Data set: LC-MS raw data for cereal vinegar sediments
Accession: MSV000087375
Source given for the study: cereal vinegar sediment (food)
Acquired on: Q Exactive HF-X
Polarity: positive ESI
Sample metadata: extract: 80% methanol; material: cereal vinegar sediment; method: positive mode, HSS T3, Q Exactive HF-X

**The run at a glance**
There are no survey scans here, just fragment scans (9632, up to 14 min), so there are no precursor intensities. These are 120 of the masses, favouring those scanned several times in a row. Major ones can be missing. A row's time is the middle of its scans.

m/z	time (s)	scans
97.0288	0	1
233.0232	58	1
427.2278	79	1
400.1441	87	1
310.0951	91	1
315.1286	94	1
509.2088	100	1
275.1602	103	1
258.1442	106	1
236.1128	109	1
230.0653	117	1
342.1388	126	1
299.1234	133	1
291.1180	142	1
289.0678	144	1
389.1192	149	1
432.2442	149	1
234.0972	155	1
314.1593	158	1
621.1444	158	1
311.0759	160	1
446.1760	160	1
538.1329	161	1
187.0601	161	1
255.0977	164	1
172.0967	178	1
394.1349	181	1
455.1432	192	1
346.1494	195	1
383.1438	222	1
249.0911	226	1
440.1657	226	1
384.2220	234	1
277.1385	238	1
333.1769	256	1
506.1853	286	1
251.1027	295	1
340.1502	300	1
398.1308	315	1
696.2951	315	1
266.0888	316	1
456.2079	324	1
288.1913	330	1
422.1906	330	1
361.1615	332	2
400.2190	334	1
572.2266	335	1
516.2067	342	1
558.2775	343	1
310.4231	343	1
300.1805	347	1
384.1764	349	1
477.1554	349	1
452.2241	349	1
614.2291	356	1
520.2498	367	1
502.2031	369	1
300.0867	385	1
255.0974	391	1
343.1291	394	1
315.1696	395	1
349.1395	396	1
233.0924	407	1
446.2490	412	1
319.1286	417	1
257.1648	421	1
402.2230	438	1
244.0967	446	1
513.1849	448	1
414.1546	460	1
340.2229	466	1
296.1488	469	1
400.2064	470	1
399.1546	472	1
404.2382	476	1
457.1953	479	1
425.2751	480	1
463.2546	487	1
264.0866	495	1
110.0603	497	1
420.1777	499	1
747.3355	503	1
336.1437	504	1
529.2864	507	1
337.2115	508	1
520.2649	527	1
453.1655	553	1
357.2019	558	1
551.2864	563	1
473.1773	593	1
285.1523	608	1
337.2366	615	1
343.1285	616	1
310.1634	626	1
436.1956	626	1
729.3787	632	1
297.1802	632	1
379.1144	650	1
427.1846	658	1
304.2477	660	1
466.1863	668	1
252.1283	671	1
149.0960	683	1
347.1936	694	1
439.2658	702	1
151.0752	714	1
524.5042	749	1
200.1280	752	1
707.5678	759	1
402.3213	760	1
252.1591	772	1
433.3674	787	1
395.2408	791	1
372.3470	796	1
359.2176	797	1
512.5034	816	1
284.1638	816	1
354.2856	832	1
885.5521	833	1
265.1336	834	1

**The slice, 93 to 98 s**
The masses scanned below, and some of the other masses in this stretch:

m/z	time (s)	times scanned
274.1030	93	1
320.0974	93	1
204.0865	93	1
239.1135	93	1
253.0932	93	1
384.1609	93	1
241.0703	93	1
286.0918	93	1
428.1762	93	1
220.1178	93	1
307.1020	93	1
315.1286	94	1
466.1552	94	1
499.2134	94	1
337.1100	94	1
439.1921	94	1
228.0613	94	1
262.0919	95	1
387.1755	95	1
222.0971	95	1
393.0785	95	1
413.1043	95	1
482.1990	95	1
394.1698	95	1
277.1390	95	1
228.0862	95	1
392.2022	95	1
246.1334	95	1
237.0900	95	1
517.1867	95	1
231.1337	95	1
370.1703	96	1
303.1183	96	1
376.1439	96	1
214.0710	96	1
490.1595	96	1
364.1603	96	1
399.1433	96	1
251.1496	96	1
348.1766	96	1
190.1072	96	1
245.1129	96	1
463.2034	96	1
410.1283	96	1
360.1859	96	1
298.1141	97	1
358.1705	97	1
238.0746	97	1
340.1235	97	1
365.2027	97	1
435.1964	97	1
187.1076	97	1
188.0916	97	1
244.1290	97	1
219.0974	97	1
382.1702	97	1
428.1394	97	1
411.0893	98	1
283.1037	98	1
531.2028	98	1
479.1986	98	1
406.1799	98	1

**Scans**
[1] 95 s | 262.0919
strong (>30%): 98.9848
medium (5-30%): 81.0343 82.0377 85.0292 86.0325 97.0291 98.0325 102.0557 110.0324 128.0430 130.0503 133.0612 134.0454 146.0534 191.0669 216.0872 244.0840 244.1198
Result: Ion formula probably C10H16NO7+. Some main peaks are unassigned, so the spectrum may be mixed.

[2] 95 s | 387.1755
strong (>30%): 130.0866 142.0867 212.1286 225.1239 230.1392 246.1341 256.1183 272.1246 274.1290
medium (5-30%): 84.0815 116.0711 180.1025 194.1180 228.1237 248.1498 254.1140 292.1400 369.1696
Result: Neutral losses: C6H10O5 to 225.1239. Low-mass fragments fit 142.0867 C7H12NO2+, 130.0866 C6H12NO2+, 116.0711 C5H10NO2+, 84.0815 C5H10N+.

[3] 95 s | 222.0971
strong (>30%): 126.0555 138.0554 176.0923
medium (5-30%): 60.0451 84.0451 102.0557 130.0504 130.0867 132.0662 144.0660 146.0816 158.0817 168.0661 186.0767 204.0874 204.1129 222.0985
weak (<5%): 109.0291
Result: C8H16NO6+; most likely C8H15NO6 as [M+H]+. No structure assigned.
Assigned peaks:
  60.0451 C2H6NO+
  84.0451 C4H6NO+
  102.0557 C4H8NO2+
  109.0291 C6H5O2+
  126.0555 C6H8NO2+
  130.0504 C5H8NO3+ (loss of C3H8O3)
  130.0867 C6H12NO2+ (loss of C2H4O4)
  132.0662 C5H10NO3+ (loss of C3H6O3)
  138.0554 C7H8NO2+
  144.0660 C6H10NO3+ (loss of C2H6O3)
  146.0816 C6H12NO3+ (loss of C2H4O3)
  158.0817 C7H12NO3+ (loss of CH2O2 + H2O)
  168.0661 C8H10NO3+ (loss of 3 H2O)
  176.0923 C7H14NO4+ (loss of CH2O2)
  186.0767 C8H12NO4+ (loss of 2 H2O)
  204.0874 C8H14NO5+ (loss of H2O)
  222.0985 precursor

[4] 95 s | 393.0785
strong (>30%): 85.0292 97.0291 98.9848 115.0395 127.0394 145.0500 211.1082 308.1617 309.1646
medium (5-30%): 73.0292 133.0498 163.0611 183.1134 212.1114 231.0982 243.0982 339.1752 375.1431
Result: Ion formula probably C11H22O13P+.
Assigned peaks:
  73.0292 C3H5O2+
  85.0292 C4H5O2+
  97.0291 C5H5O2+
  98.9848 H4O4P+
  115.0395 C5H7O3+
  127.0394 C6H7O3+
  133.0498 C5H9O4+
  145.0500 C6H9O4+
  163.0611 C6H11O5+

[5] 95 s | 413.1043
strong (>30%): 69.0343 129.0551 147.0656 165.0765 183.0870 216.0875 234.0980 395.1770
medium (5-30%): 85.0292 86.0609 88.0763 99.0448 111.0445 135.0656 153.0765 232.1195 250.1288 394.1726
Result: Low-mass fragments fit 165.0765 C6H13O5+, 153.0765 C5H13O5+, 147.0656 C6H11O4+, 135.0656 C5H11O4+, 129.0551 C6H9O3+, 111.0445 C6H7O2+, 99.0448 C5H7O2+, 88.0763 C4H10NO+, 86.0609 C4H8NO+, 85.0292 C4H5O2+, 69.0343 C4H5O+.

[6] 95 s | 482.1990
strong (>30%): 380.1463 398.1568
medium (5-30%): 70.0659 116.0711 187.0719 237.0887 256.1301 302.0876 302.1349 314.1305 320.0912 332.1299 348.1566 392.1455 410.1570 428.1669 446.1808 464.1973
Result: Neutral losses: 2 H2O to 446.1808. Low-mass fragments fit 116.0711 C5H10NO2+, 70.0659 C4H8N+.

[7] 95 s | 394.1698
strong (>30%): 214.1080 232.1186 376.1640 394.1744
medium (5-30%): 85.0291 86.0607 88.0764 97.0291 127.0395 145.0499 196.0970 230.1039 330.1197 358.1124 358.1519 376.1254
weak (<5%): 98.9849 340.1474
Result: C16H28NO10+; most likely C16H27NO10 as [M+H]+. No structure assigned.
Assigned peaks:
  85.0291 C4H5O2+
  86.0607 C4H8NO+
  88.0764 C4H10NO+
  97.0291 C5H5O2+
  127.0395 C6H7O3+
  145.0499 C6H9O4+
  196.0970 C10H14NO3+
  214.1080 C10H16NO4+
  230.1039 C10H16NO5+
  232.1186 C10H18NO5+
  330.1197 C14H20NO8+
  358.1519 C16H24NO8+ (loss of 2 H2O)
  394.1744 precursor

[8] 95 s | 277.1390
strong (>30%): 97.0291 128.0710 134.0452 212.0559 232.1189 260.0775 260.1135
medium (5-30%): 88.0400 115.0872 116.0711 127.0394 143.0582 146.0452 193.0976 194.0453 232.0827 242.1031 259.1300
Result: Composition C11H21N2O6+; not identified further. This ion alone may not settle the call.
Assigned peaks:
  88.0400 C3H6NO2+
  97.0291 C5H5O2+
  115.0872 C5H11N2O+
  116.0711 C5H10NO2+
  127.0394 C6H7O3+
  128.0710 C6H10NO2+
  134.0452 C4H8NO4+
  146.0452 C5H8NO4+
  193.0976 C10H13N2O2+
  232.0827 C9H14NO6+ (loss of C2H7N)
  232.1189 C10H18NO5+ (loss of CH3NO)
  242.1031 C11H16NO5+ (loss of H2O + NH3)
  259.1300 C11H19N2O5+ (loss of H2O)
  260.1135 C11H18NO6+ (loss of NH3)

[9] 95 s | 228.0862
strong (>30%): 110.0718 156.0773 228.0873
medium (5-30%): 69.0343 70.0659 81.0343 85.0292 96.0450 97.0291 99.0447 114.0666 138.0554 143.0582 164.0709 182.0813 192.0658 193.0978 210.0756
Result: Ion formula probably C10H14NO5+.

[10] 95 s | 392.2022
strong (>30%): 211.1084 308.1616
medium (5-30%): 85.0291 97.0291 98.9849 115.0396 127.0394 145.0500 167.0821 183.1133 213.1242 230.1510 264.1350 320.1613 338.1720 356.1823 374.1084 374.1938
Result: Ion formula probably C16H30N3O8+.
Assigned peaks:
  85.0291 C4H5O2+
  97.0291 C5H5O2+
  115.0396 C5H7O3+
  127.0394 C6H7O3+
  145.0500 C6H9O4+
  167.0821 C8H11N2O2+
  183.1133 C9H15N2O2+
  211.1084 C10H15N2O3+
  213.1242 C10H17N2O3+
  230.1510 C10H20N3O3+
  264.1350 C13H18N3O3+
  308.1616 C15H22N3O4+
  320.1613 C16H22N3O4+
  338.1720 C16H24N3O5+ (loss of 3 H2O)
  356.1823 C16H26N3O6+ (loss of 2 H2O)
  374.1938 C16H28N3O7+ (loss of H2O)

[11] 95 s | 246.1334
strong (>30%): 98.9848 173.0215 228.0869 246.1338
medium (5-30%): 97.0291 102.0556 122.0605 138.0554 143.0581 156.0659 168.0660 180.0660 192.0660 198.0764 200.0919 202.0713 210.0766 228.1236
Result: Composition C11H20NO5+; not identified further. This ion alone may not settle the call.

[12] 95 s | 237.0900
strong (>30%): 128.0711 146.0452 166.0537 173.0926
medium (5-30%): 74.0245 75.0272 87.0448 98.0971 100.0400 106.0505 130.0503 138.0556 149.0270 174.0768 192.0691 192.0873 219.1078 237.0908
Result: Ion formula probably C8H17N2O4S+.
Assigned peaks:
  74.0245 C2H4NO2+
  75.0272 C3H7S+
  87.0448 C4H7O2+
  98.0971 C6H12N+
  100.0400 C4H6NO2+
  106.0505 C3H8NO3+
  128.0711 C6H10NO2+
  130.0503 C5H8NO3+
  138.0556 C7H8NO2+
  146.0452 C5H8NO4+ (loss of C3H9NS)
  149.0270 C5H9O3S+ (loss of C3H8N2O)
  166.0537 C5H12NO3S+ (loss of C3H5NO)
  173.0926 C7H13N2O3+ (loss of CH4OS)
  174.0768 C7H12NO4+ (loss of CH5NS)
  192.0691 C7H14NO3S+ (loss of CH3NO)
  237.0908 precursor

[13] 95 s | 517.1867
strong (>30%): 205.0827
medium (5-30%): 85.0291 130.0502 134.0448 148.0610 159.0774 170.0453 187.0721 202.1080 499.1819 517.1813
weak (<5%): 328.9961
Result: Low-mass fragments fit 159.0774 C6H11N2O3+, 148.0610 C5H10NO4+, 130.0502 C5H8NO3+, 85.0291 C4H5O2+.

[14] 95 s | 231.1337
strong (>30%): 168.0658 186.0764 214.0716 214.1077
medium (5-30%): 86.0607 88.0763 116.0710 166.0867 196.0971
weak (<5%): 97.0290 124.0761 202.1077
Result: Ion formula probably C10H19N2O4+.
Assigned peaks:
  86.0607 C4H8NO+
  88.0763 C4H10NO+
  97.0290 C5H5O2+
  116.0710 C5H10NO2+
  124.0761 C7H10NO+
  166.0867 C9H12NO2+
  168.0658 C8H10NO3+
  186.0764 C8H12NO4+ (loss of C2H7N)
  196.0971 C10H14NO3+ (loss of H2O + NH3)
  202.1077 C9H16NO4+ (loss of CH3N)
  214.1077 C10H16NO4+ (loss of NH3)

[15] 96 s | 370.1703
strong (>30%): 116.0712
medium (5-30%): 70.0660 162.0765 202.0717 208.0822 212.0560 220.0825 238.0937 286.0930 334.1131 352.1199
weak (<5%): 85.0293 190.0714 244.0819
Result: Composition C14H28NO10+; not identified further.
Assigned peaks:
  70.0660 C4H8N+
  85.0293 C4H5O2+
  116.0712 C5H10NO2+
  162.0765 C6H12NO4+
  190.0714 C7H12NO5+
  202.0717 C8H12NO5+
  208.0822 C7H14NO6+
  220.0825 C8H14NO6+
  238.0937 C8H16NO7+
  286.0930 C12H16NO7+

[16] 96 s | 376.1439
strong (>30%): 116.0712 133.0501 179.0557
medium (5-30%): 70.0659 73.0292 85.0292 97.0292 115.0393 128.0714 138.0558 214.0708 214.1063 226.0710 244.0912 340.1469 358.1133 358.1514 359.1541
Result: Composition C12H26NO12+; not identified further.
Assigned peaks:
  73.0292 C3H5O2+
  85.0292 C4H5O2+
  97.0292 C5H5O2+
  115.0393 C5H7O3+
  133.0501 C5H9O4+
  179.0557 C6H11O6+
  226.0710 C10H12NO5+

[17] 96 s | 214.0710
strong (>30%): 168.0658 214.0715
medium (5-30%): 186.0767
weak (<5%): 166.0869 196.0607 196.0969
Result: Composition C9H12NO5+; not identified further.
Assigned peaks:
  168.0658 C8H10NO3+ (loss of CH2O2)
  186.0767 C8H12NO4+ (loss of CO)
  196.0607 C9H10NO4+ (loss of H2O)
  214.0715 precursor

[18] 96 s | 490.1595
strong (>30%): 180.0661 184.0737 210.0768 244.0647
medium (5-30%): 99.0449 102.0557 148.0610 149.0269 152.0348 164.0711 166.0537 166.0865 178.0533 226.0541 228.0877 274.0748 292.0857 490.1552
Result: Low-mass fragments fit 148.0610 C5H10NO4+, 102.0557 C4H8NO2+, 99.0449 C5H7O2+.

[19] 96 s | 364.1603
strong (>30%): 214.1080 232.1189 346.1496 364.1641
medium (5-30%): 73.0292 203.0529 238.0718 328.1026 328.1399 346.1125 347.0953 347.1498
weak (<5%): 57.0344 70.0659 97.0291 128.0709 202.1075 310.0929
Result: Neutral losses: 2 H2O to 328.1399, C5H8O4 to 232.1189. Low-mass fragments fit 128.0709 C6H10NO2+, 97.0291 C5H5O2+, 73.0292 C3H5O2+, 70.0659 C4H8N+.

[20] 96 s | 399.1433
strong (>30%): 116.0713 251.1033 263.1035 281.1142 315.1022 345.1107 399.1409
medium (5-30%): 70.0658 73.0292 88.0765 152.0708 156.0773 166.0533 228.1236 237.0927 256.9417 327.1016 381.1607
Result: Neutral losses: C6H10O5 to 237.0927. Low-mass fragments fit 156.0773 C6H10N3O2+, 152.0708 C8H10NO2+, 116.0713 C5H10NO2+, 88.0765 C4H10NO+, 73.0292 C3H5O2+, 70.0658 C4H8N+. Formula candidates: C15H23N6O5S+ 0.09.

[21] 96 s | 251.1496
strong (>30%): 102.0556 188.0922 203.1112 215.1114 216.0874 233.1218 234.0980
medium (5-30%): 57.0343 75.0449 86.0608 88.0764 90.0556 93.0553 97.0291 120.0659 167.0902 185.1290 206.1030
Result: Low-mass fragments fit 102.0556 C4H8NO2+, 93.0553 C3H9O3+, 90.0556 C3H8NO2+, 88.0764 C4H10NO+, 86.0608 C4H8NO+, 75.0449 C3H7O2+.

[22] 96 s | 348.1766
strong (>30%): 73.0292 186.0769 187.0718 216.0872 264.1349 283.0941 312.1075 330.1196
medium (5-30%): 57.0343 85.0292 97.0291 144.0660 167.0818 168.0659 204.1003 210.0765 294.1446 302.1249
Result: Low-mass fragments fit 168.0659 C8H10NO3+, 167.0818 C8H11N2O2+, 144.0660 C6H10NO3+, 97.0291 C5H5O2+, 85.0292 C4H5O2+, 73.0292 C3H5O2+.

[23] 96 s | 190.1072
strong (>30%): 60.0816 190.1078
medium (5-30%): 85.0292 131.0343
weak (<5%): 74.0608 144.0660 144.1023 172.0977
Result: Composition C8H16NO4+; not identified further.
Assigned peaks:
  60.0816 C3H10N+
  74.0608 C3H8NO+
  85.0292 C4H5O2+
  131.0343 C5H7O4+ (loss of C3H9N)
  144.0660 C6H10NO3+ (loss of C2H6O)
  144.1023 C7H14NO2+ (loss of CH2O2)
  172.0977 C8H14NO3+ (loss of H2O)
  190.1078 precursor

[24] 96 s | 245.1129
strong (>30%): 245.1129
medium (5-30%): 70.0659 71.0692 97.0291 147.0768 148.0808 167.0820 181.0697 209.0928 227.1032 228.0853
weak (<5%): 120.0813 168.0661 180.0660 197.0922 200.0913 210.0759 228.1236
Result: C10H17N2O5+; most likely C10H16N2O5 as [M+H]+. No structure assigned.
Assigned peaks:
  70.0659 C4H8N+
  97.0291 C5H5O2+
  120.0813 C8H10N+
  147.0768 C5H11N2O3+ (loss of C5H6O2)
  167.0820 C8H11N2O2+ (loss of C2H6O3)
  168.0661 C8H10NO3+ (loss of C2H7NO2)
  180.0660 C9H10NO3+
  197.0922 C9H13N2O3+ (loss of CH4O2)
  209.0928 C10H13N2O3+ (loss of 2 H2O)
  227.1032 C10H15N2O4+ (loss of H2O)
  245.1129 precursor

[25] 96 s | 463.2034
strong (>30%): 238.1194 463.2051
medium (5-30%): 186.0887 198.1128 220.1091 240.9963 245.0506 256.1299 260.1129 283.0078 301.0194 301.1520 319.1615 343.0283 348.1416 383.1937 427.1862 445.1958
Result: Ion formula probably C18H31N4O10+. This ion alone may not settle the call.
Assigned peaks:
  186.0887 C7H12N3O3+
  198.1128 C10H16NO3+
  220.1091 C11H14N3O2+
  238.1194 C11H16N3O3+
  245.0506 C6H13O10+
  256.1299 C11H18N3O4+
  260.1129 C9H16N4O5+•
  301.1520 C12H21N4O5+
  348.1416 C13H22N3O8+
  445.1958 C18H29N4O9+ (loss of H2O)
  463.2051 precursor

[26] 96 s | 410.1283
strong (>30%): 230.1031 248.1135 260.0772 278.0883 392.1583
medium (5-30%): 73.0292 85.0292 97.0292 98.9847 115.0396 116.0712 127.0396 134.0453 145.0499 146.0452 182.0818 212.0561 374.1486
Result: Ion formula probably C15H24NO12+.
Assigned peaks:
  73.0292 C3H5O2+
  85.0292 C4H5O2+
  97.0292 C5H5O2+
  115.0396 C5H7O3+
  116.0712 C5H10NO2+
  127.0396 C6H7O3+
  134.0453 C4H8NO4+
  145.0499 C6H9O4+
  146.0452 C5H8NO4+
  182.0818 C9H12NO3+
  212.0561 C9H10NO5+
  230.1031 C10H16NO5+
  248.1135 C10H18NO6+
  260.0772 C10H14NO7+
  278.0883 C10H16NO8+

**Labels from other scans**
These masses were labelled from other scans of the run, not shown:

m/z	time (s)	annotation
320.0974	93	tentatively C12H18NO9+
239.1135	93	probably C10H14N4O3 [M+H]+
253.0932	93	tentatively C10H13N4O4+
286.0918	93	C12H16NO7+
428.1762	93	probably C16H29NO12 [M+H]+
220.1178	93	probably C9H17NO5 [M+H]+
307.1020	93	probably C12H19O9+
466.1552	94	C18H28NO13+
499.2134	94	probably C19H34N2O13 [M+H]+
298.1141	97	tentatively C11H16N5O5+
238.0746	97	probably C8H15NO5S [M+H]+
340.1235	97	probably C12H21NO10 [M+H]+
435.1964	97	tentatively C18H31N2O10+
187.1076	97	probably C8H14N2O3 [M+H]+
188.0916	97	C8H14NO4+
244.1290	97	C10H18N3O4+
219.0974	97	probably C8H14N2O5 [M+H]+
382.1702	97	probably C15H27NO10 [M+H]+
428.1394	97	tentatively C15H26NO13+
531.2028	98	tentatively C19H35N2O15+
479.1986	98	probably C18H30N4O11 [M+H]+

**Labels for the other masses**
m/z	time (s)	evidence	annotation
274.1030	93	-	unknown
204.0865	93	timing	probably [M+H-H2O]+ of the molecule that gives 222.0971 (C8H15NO6)
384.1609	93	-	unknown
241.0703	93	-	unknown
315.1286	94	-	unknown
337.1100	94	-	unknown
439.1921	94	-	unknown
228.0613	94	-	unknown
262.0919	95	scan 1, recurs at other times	tentatively C10H16NO7+ (the spectrum may be mixed) (perhaps background, or a peak's tail)
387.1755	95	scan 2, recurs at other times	unknown (perhaps background, or a peak's tail)
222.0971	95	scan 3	probably C8H15NO6 [M+H]+
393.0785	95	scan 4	tentatively C11H22O13P+
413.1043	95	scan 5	unknown
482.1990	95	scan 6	unknown
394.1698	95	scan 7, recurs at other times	probably C16H27NO10 [M+H]+ (perhaps background, or a peak's tail)
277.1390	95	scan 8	probably C11H21N2O6+
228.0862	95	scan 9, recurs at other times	tentatively C10H14NO5+ (perhaps background, or a peak's tail)
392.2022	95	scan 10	tentatively C16H30N3O8+
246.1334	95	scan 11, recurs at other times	probably C11H20NO5+ (perhaps background, or a peak's tail)
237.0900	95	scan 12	tentatively C8H17N2O4S+
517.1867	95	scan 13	unknown
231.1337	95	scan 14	tentatively C10H19N2O4+
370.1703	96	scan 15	C14H28NO10+
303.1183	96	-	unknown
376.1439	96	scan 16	C12H26NO12+
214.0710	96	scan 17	C9H12NO5+
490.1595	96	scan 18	unknown
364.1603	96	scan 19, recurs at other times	unknown (perhaps background, or a peak's tail)
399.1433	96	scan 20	unknown
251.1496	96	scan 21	unknown
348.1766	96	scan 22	unknown
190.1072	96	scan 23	C8H16NO4+
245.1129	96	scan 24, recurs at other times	probably C10H16N2O5 [M+H]+ (perhaps background, or a peak's tail)
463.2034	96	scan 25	tentatively C18H31N4O10+
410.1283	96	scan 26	tentatively C15H24NO12+
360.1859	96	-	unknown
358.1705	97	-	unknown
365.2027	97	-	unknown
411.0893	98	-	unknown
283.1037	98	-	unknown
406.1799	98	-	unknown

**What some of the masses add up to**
- At 95 s, 2 masses probably come from one molecule, C8H15NO6: 222.0971 [M+H]+ and 204.0865 [M+H-H2O]+.